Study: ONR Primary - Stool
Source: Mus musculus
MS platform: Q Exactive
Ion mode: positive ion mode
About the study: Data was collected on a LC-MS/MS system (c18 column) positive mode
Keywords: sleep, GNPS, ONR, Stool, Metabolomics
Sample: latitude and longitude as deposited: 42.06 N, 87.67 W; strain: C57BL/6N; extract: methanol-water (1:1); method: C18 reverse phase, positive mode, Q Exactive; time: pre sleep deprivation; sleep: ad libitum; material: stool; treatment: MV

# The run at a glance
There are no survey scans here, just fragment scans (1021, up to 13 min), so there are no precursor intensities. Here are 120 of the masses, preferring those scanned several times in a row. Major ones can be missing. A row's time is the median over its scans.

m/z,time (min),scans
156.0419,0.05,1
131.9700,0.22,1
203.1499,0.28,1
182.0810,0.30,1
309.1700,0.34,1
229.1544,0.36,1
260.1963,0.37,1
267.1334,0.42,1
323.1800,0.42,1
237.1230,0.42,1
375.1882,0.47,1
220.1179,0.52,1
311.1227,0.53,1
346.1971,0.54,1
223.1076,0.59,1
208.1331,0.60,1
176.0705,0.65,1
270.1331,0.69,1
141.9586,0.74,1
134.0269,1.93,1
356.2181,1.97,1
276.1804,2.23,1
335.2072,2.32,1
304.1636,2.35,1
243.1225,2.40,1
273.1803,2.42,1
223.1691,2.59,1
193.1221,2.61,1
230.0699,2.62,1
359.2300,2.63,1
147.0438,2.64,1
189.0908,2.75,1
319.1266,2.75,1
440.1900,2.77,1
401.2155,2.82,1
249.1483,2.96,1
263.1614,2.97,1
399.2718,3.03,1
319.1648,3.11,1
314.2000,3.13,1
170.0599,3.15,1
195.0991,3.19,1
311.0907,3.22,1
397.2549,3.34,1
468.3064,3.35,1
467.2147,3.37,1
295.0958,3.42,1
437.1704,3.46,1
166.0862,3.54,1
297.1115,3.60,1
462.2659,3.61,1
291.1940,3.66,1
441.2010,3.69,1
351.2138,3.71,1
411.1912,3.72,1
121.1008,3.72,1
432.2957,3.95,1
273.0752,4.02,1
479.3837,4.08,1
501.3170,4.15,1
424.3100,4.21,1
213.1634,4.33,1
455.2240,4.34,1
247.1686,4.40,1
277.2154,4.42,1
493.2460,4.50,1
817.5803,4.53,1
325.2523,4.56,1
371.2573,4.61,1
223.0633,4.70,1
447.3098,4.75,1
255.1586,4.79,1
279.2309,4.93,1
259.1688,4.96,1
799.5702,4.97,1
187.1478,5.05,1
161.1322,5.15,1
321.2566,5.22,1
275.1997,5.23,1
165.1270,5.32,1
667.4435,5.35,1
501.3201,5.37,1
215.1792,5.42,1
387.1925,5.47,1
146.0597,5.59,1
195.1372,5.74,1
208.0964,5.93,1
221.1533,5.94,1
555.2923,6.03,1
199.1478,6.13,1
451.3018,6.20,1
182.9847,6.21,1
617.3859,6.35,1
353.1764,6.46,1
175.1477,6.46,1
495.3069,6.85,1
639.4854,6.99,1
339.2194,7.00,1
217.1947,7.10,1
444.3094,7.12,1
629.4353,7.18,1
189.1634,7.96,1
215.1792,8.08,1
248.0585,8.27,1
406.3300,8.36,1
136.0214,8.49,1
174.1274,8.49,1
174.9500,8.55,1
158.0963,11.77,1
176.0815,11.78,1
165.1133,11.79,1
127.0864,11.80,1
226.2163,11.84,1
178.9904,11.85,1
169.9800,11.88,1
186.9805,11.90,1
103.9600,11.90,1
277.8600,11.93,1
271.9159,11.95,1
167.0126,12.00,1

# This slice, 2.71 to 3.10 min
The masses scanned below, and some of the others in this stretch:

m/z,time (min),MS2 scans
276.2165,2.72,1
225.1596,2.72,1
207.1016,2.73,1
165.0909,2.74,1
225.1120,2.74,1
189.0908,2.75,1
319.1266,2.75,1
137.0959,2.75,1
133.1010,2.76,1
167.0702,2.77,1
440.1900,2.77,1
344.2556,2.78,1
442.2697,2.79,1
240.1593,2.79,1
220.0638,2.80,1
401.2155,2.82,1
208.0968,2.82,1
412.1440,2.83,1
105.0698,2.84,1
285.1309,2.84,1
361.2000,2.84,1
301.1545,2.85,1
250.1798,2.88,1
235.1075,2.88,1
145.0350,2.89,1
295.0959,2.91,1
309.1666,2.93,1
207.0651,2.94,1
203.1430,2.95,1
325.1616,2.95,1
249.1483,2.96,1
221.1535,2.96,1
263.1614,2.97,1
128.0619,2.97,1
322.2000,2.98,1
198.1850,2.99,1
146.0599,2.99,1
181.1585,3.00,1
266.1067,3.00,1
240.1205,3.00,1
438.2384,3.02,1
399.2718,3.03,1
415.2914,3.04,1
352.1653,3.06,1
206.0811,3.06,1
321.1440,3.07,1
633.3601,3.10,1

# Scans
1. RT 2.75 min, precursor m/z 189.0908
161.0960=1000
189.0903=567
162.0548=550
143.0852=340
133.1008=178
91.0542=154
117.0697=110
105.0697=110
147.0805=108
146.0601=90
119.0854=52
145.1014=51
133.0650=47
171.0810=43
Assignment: Composition C12H13O2+; not identified further. Confidence 1.00.
Annotated peaks:
m/z 91.0542 C7H7+ loss of C5H6O2
m/z 105.0697 C8H9+ loss of C4H4O2
m/z 117.0697 C9H9+ loss of C3H4O2
m/z 119.0854 C9H11+ loss of C3H2O2
m/z 133.0650 C9H9O+ loss of C3H4O
m/z 133.1008 C10H13+ loss of C2O2
m/z 143.0852 C11H11+ loss of CH2O2
m/z 145.1014 C11H13+ loss of CO2
m/z 147.0805 C10H11O+ loss of C2H2O
m/z 161.0960 C11H13O+ loss of CO
m/z 171.0810 C12H11O+ loss of H2O
m/z 189.0903 C12H13O2+ (precursor)
Possible structures for C12H14O3 [M+H-H2O]+ (probability):
7-(5-oxocyclopenten-1-yl)hept-5-ynoic acid, O=C(O)CCCC#CCC1=CCCC1=O: 0.07
9-butylidene-8,10-dioxatricyclo[4.3.1.01,6]dec-4-en-7-one, CCCC=C1OC(=O)C23C=CCCC12O3: 0.03
none of these: 0.90

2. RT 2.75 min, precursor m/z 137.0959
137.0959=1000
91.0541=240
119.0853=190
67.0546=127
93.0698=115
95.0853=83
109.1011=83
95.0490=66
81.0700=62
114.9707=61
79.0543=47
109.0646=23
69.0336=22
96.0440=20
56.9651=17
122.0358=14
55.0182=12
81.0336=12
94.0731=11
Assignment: Composition C9H13O+; not identified further. Confidence 1.00.
Annotated peaks:
m/z 55.0182 C3H3O+ loss of C6H10
m/z 67.0546 C5H7+ loss of C4H6O
m/z 69.0336 C4H5O+ loss of C5H8
m/z 79.0543 C6H7+ loss of C3H6O
m/z 81.0336 C5H5O+ loss of C4H8
m/z 81.0700 C6H9+ loss of C3H4O
m/z 91.0541 C7H7+ loss of C2H6O
m/z 93.0698 C7H9+ loss of C2H4O
m/z 95.0490 C6H7O+ loss of C3H6
m/z 95.0853 C7H11+ loss of C2H2O
m/z 109.0646 C7H9O+ loss of C2H4
m/z 109.1011 C8H13+ loss of CO
m/z 119.0853 C9H11+ loss of H2O
m/z 137.0959 C9H13O+ (precursor)

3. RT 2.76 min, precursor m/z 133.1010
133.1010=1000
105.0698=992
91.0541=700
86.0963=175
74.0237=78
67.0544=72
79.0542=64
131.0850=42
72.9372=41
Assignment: The ion is best explained as C10H13+.
Annotated peaks:
m/z 67.0544 C5H7+ loss of C5H6
m/z 79.0542 C6H7+ loss of C4H6
m/z 91.0541 C7H7+ loss of C3H6
m/z 105.0698 C8H9+ loss of C2H4
m/z 133.1010 C10H13+ (precursor)

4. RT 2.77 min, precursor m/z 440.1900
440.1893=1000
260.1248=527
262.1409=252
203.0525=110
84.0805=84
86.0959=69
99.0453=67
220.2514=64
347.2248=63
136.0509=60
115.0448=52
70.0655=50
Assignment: Tentative composition C21H30NO9+. Another ion of the same compound would help confirm this. Confidence 0.60.
Annotated peaks:
m/z 136.0509 C8H8O2+•
m/z 440.1893 C21H30NO9+ (precursor)

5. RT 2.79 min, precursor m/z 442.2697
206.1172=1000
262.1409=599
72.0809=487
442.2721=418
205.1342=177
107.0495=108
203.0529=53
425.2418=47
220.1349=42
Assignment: Ion C25H36N3O4+, likely [M+H]+ of C25H35N3O4; structure open. Confidence 0.91. Class: Phenols.
Annotated peaks:
m/z 72.0809 C4H10N+
m/z 107.0495 C7H7O+
m/z 205.1342 C12H17N2O+
m/z 206.1172 C12H16NO2+
m/z 425.2418 C25H33N2O4+ loss of NH3
m/z 442.2721 C25H36N3O4+ (precursor)
Possible structures for C25H35N3O4 [M+H]+ (probability):
NCCCCN(CCCNC(=O)CCc1ccc(O)cc1)C(=O)CCc1ccc(O)cc1 (in silico): 0.17
O=C(CCc1ccc(O)cc1)NCCCCNCCCNC(=O)CCc1ccc(O)cc1 (in silico): 0.03
none of these: 0.80

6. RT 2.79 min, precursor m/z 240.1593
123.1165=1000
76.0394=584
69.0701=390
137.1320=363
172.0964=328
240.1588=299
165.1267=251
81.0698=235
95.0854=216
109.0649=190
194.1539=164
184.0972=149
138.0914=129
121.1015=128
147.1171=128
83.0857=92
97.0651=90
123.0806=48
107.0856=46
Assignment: Ion C13H22NO3+, likely [M+H]+ of C13H21NO3; structure open. Confidence 0.75. Class: Carboxylic acids and derivatives.
Annotated peaks:
m/z 69.0701 C5H9+
m/z 76.0394 C2H6NO2+
m/z 81.0698 C6H9+
m/z 83.0857 C6H11+
m/z 95.0854 C7H11+
m/z 97.0651 C6H9O+
m/z 107.0856 C8H11+
m/z 109.0649 C7H9O+
m/z 121.1015 C9H13+
m/z 123.0806 C8H11O+
m/z 123.1165 C9H15+
m/z 137.1320 C10H17+
m/z 138.0914 C8H12NO+
m/z 147.1171 C11H15+ loss of C2H7NO3
m/z 165.1267 C11H17O+ loss of C2H5NO2
m/z 172.0964 C8H14NO3+ loss of C5H8
m/z 184.0972 C9H14NO3+ loss of C4H8
m/z 194.1539 C12H20NO+ loss of CH2O2
m/z 240.1588 C13H22NO3+ (precursor)
Possible structures for C13H21NO3 [M+H]+ (probability):
CC(C)=CCCC(C)=CCC(=O)NCC(=O)O (in silico): 0.10
C=C(C)C(CC=C(C)C)CC(=O)NCC(=O)O (in silico): 0.04
none of these: 0.86

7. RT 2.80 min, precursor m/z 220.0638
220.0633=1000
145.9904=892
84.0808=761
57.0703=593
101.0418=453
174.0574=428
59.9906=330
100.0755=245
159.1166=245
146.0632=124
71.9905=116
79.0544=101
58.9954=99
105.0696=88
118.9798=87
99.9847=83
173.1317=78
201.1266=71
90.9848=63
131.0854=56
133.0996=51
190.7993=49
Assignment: Ion C8H14NO4S+, likely [M+H]+ of C8H13NO4S; structure open. Confidence 0.96.
Annotated peaks:
m/z 57.0703 C4H9+
m/z 58.9954 C2H3S+
m/z 59.9906 CH2NS+
m/z 71.9905 C2H2NS+
m/z 79.0544 C6H7+
m/z 84.0808 C5H10N+
m/z 90.9848 C2H3O2S+
m/z 99.9847 C3H2NOS+
m/z 100.0755 C5H10NO+
m/z 101.0418 C5H9S+
m/z 105.0696 C8H9+
m/z 118.9798 C3H3O3S+
m/z 145.9904 C4H4NO3S+ loss of C4H10O
m/z 146.0632 C6H12NOS+ loss of C2H2O3
m/z 174.0574 C7H12NO2S+ loss of CH2O2
m/z 220.0633 C8H14NO4S+ (precursor)

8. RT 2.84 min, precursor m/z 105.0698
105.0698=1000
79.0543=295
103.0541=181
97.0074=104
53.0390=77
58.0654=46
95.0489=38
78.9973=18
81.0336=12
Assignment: Composition C8H9+; not identified further. May be an in-source fragment. Confidence 1.00.
Annotated peaks:
m/z 53.0390 C4H5+ loss of C4H4
m/z 79.0543 C6H7+ loss of C2H2
m/z 105.0698 C8H9+ (precursor)

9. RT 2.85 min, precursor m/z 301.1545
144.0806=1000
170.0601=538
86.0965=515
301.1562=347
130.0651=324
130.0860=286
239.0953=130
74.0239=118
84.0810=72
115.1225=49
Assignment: Composition C17H21N2O3+; not identified further. Confidence 0.99.
Annotated peaks:
m/z 74.0239 C2H4NO2+
m/z 84.0810 C5H10N+
m/z 86.0965 C5H12N+
m/z 115.1225 C6H15N2+
m/z 130.0651 C9H8N+
m/z 130.0860 C6H12NO2+
m/z 144.0806 C10H10N+
m/z 170.0601 C11H8NO+
m/z 301.1562 C17H21N2O3+ (precursor)

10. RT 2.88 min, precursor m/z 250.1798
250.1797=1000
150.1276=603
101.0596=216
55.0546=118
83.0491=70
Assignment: Composition C15H24NO2+; not identified further. Confidence 1.00.
Annotated peaks:
m/z 55.0546 C4H7+
m/z 83.0491 C5H7O+
m/z 101.0596 C5H9O2+
m/z 150.1276 C10H16N+
m/z 250.1797 C15H24NO2+ (precursor)

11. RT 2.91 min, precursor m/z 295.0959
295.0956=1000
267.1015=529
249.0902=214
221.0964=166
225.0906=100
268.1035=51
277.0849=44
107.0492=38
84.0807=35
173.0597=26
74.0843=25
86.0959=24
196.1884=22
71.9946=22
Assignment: Composition C18H15O4+; not identified further. Confidence 1.00.
Annotated peaks:
m/z 107.0492 C7H7O+
m/z 173.0597 C11H9O2+
m/z 221.0964 C16H13O+ loss of C2H2O3
m/z 225.0906 C15H13O2+ loss of C3H2O2
m/z 249.0902 C17H13O2+ loss of CH2O2
m/z 267.1015 C17H15O3+ loss of CO
m/z 277.0849 C18H13O3+ loss of H2O
m/z 295.0956 C18H15O4+ (precursor)

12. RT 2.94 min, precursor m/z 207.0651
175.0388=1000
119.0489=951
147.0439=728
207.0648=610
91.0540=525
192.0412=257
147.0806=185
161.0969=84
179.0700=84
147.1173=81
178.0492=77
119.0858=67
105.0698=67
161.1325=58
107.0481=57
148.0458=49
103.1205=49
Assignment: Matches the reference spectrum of Sinapic acid. Formula C11H12O5, ion [M+H-H2O]+, structure COc1cc(C=CC(=O)O)cc(OC)c1O.
Annotated peaks:
m/z 91.0540 C7H7+ benzyl/tropylium
m/z 119.0489 C8H7O+ loss of C3H4O3
m/z 147.0439 C9H7O2+ coumaroyl acylium
m/z 175.0388 C10H7O3+ loss of CH4O
m/z 179.0700 C10H11O3+ loss of CO
m/z 192.0412 C10H8O4+•
m/z 207.0648 C11H11O4+ (precursor)

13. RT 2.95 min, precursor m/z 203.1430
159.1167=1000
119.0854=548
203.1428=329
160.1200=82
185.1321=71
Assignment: Composition C14H19O+; not identified further. Confidence 0.99.
Annotated peaks:
m/z 119.0854 C9H11+ loss of C5H8O
m/z 159.1167 C12H15+ loss of C2H4O
m/z 185.1321 C14H17+ loss of H2O
m/z 203.1428 C14H19O+ (precursor)

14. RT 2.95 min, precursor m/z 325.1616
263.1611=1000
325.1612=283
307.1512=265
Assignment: Ion C15H26NaO6+, likely [M+Na]+ of C15H26O6; structure open. Confidence 0.99.
Annotated peaks:
m/z 263.1611 C14H24NaO3+ loss of CH2O3
m/z 307.1512 C15H24NaO5+ loss of H2O
m/z 325.1612 C15H26NaO6+ (precursor)

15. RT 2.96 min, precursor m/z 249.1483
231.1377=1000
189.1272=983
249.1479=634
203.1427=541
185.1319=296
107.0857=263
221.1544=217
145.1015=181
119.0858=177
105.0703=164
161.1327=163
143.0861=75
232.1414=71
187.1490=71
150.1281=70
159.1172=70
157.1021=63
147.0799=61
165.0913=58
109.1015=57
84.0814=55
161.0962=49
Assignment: Composition C15H21O3+; not identified further. Confidence 1.00.
Annotated peaks:
m/z 105.0703 C8H9+
m/z 107.0857 C8H11+
m/z 109.1015 C8H13+
m/z 119.0858 C9H11+
m/z 143.0861 C11H11+
m/z 145.1015 C11H13+
m/z 147.0799 C10H11O+
m/z 159.1172 C12H15+ loss of C3H6O3
m/z 161.0962 C11H13O+ loss of C4H8O2
m/z 161.1327 C12H17+ loss of C3H4O3
m/z 165.0913 C10H13O2+ loss of C5H8O
m/z 185.1319 C14H17+ loss of CH2O2 + H2O
m/z 189.1272 C13H17O+ loss of C2H4O2
m/z 203.1427 C14H19O+ loss of CH2O2
m/z 221.1544 C14H21O2+ loss of CO
m/z 231.1377 C15H19O2+ loss of H2O
m/z 249.1479 C15H21O3+ (precursor)

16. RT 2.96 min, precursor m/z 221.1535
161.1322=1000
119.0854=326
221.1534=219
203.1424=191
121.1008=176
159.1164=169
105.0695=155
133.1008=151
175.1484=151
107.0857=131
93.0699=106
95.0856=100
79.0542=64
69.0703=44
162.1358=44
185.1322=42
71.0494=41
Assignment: Composition C14H21O2+; not identified further. Confidence 1.00.
Annotated peaks:
m/z 69.0703 C5H9+
m/z 71.0494 C4H7O+
m/z 79.0542 C6H7+
m/z 93.0699 C7H9+
m/z 95.0856 C7H11+
m/z 105.0695 C8H9+
m/z 107.0857 C8H11+
m/z 119.0854 C9H11+
m/z 121.1008 C9H13+
m/z 133.1008 C10H13+ loss of C4H8O2
m/z 159.1164 C12H15+ loss of C2H6O2
m/z 161.1322 C12H17+ loss of C2H4O2
m/z 175.1484 C13H19+ loss of CH2O2
m/z 185.1322 C14H17+ loss of 2 H2O
m/z 203.1424 C14H19O+ loss of H2O
m/z 221.1534 C14H21O2+ (precursor)

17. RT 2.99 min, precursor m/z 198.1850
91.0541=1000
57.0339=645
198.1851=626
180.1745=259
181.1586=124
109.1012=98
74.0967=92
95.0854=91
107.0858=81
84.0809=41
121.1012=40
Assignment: Composition C12H24NO+; not identified further. Confidence 1.00.
Annotated peaks:
m/z 57.0339 C3H5O+
m/z 91.0541 C7H7+
m/z 95.0854 C7H11+
m/z 107.0858 C8H11+
m/z 109.1012 C8H13+ loss of C4H11NO
m/z 121.1012 C9H13+
m/z 180.1745 C12H22N+ loss of H2O
m/z 181.1586 C12H21O+ loss of NH3
m/z 198.1851 C12H24NO+ (precursor)

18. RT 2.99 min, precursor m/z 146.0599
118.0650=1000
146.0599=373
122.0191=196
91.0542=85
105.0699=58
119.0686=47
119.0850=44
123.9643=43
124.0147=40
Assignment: Composition C9H8NO+; not identified further. Confidence 1.00. Class: Indoles and derivatives.
Annotated peaks:
m/z 91.0542 C7H7+ loss of C2HNO
m/z 118.0650 C8H8N+ loss of CO
m/z 146.0599 C9H8NO+ (precursor)

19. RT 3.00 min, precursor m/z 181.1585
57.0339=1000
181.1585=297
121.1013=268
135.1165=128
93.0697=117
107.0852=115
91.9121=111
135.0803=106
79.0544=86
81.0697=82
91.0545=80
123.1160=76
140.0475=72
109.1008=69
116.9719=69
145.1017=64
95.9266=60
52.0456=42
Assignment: Composition C12H21O+; not identified further. Confidence 1.00.
Annotated peaks:
m/z 57.0339 C3H5O+
m/z 79.0544 C6H7+
m/z 81.0697 C6H9+
m/z 91.0545 C7H7+
m/z 93.0697 C7H9+ loss of C5H12O
m/z 107.0852 C8H11+ loss of C4H10O
m/z 109.1008 C8H13+ loss of C4H8O
m/z 121.1013 C9H13+ loss of C3H8O
m/z 123.1160 C9H15+ loss of C3H6O
m/z 135.1165 C10H15+ loss of C2H6O
m/z 181.1585 C12H21O+ (precursor)

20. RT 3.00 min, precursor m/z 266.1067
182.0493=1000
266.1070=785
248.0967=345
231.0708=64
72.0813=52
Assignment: Likely CSc1nc(NCC=C(C)CO)c2[nH]cnc2n1 (C11H15N5OS, [M+H]+). Confidence 0.80. Class: Imidazopyrimidines.
Annotated peaks:
m/z 72.0813 C4H10N+
m/z 182.0493 C6H8N5S+ (piece *Nc1nc(SC)nc2nc[nH]c12)
m/z 248.0967 C11H14N5S+ loss of H2O
m/z 266.1070 C11H16N5OS+ (precursor)
Possible structures for C11H15N5OS [M+H]+ (probability):
CSc1nc(NCC=C(C)CO)c2[nH]cnc2n1: 0.80
none of these: 0.20

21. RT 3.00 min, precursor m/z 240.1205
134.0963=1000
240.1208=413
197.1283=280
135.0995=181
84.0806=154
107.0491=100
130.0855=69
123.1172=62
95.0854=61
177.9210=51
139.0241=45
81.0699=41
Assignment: Small ions: 95.0854 C7H11+, 84.0806 C5H10N+. Often a marker: 84.0806 (lysine or pipecolate immonium); isomers are possible. No confident formula. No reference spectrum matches.

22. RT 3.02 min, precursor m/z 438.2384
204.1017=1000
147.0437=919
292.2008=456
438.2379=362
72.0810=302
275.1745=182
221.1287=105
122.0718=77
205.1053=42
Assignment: Tentative: Dicoumaroyl Spermidine (C25H31N3O4, [M+H]+), C(CCNCCCNC(=O)C=Cc1ccc(O)cc1)CNC(=O)C=Cc1ccc(O)cc1, or a close isomer.
Annotated peaks:
m/z 72.0810 C4H10N+
m/z 147.0437 C9H7O2+
m/z 204.1017 C12H14NO2+
m/z 221.1287 C12H17N2O2+
m/z 275.1745 C16H23N2O2+
m/z 292.2008 C16H26N3O2+
m/z 438.2379 C25H32N3O4+ (precursor)

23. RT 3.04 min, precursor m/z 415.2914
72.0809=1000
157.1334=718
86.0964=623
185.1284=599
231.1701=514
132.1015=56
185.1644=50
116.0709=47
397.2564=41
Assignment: Ion C20H39N4O5+, likely [M+H]+ of C20H38N4O5; structure open. Confidence 0.99. Class: Polypeptides.
Annotated peaks:
m/z 72.0809 C4H10N+
m/z 86.0964 C5H12N+
m/z 116.0709 C5H10NO2+
m/z 132.1015 C6H14NO2+
m/z 157.1334 C8H17N2O+
m/z 185.1284 C9H17N2O2+
m/z 185.1644 C10H21N2O+
m/z 231.1701 C11H23N2O3+
Possible structures for C20H38N4O5 [M+H]+ (probability):
CCC(C)C(NC(=O)C(NC(=O)C(NC(=O)C(C)N)C(C)CC)C(C)C)C(=O)O (in silico): 0.07
CCC(C)C(NC(=O)C(C)N)C(=O)NC(C(=O)NC(CC(C)C)C(=O)O)C(C)C (in silico): 0.03
none of these: 0.90

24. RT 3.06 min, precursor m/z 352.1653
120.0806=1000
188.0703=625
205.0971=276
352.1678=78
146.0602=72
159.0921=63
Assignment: C20H21N3O3, seen as [M+H]+. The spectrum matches H-phe-trp-oh, c1cccc2[nH]cc(CC(NC(=O)C(N)Cc3ccccc3)C(=O)O)c12 (MSI level 2). A positional isomer or stereoisomer could give the same spectrum.
Annotated peaks:
m/z 120.0806 C8H10N+ phenylalanine immonium
m/z 146.0602 C9H8NO+
m/z 159.0921 C10H11N2+ tryptophan immonium
m/z 188.0703 C11H10NO2+ (piece *C(Cc1c[nH]c2ccccc12)C(=O)O)
m/z 205.0971 C11H13N2O2+ (piece *NC(Cc1c[nH]c2ccccc12)C(=O)O)
m/z 352.1678 C20H22N3O3+ (precursor)

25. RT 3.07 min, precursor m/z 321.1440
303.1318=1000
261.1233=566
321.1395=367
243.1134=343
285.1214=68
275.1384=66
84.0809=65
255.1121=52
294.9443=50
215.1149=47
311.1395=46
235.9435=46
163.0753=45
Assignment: Ion C16H21N2O5+, likely [M+H]+ of C16H20N2O5; structure open.

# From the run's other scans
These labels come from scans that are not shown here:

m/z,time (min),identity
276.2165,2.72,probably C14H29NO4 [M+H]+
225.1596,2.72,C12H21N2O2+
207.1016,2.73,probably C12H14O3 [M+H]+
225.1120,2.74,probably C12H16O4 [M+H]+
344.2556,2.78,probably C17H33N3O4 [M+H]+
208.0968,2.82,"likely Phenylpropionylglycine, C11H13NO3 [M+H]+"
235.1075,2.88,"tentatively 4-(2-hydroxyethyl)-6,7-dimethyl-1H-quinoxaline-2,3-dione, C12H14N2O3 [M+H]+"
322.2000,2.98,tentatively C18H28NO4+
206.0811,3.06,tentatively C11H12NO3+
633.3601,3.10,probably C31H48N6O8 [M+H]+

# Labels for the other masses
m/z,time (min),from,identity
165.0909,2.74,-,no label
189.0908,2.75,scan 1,C12H13O2+
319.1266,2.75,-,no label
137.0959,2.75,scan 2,C9H13O+
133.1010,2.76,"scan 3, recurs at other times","C10H13+ (perhaps background, or a peak's tail)"
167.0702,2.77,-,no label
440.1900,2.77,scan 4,tentatively C21H30NO9+
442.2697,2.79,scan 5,probably C25H35N3O4 [M+H]+
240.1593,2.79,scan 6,probably C13H21NO3 [M+H]+
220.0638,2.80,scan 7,probably C8H13NO4S [M+H]+
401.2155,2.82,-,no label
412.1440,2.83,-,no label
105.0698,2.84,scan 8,C8H9+
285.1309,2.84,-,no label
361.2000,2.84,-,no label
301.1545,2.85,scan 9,C17H21N2O3+
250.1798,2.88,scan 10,C15H24NO2+
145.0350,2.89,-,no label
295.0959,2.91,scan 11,C18H15O4+
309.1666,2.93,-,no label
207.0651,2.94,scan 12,"putatively Sinapic acid, C11H12O5 [M+H-H2O]+"
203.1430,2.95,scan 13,C14H19O+
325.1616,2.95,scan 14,probably C15H26O6 [M+Na]+
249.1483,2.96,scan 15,C15H21O3+
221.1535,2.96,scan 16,C14H21O2+
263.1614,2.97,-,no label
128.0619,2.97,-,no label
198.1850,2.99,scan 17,C12H24NO+
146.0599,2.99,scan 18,C9H8NO+
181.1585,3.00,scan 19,C12H21O+
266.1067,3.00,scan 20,"likely CSc1nc(NCC=C(C)CO)c2[nH]cnc2n1, C11H15N5OS [M+H]+"
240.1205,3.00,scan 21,no label
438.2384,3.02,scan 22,"tentatively Dicoumaroyl Spermidine or an isomer, C25H31N3O4 [M+H]+"
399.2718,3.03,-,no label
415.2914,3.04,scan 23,probably C20H38N4O5 [M+H]+
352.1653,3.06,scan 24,"putatively H-phe-trp-oh, C20H21N3O3 [M+H]+"
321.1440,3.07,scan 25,probably C16H20N2O5 [M+H]+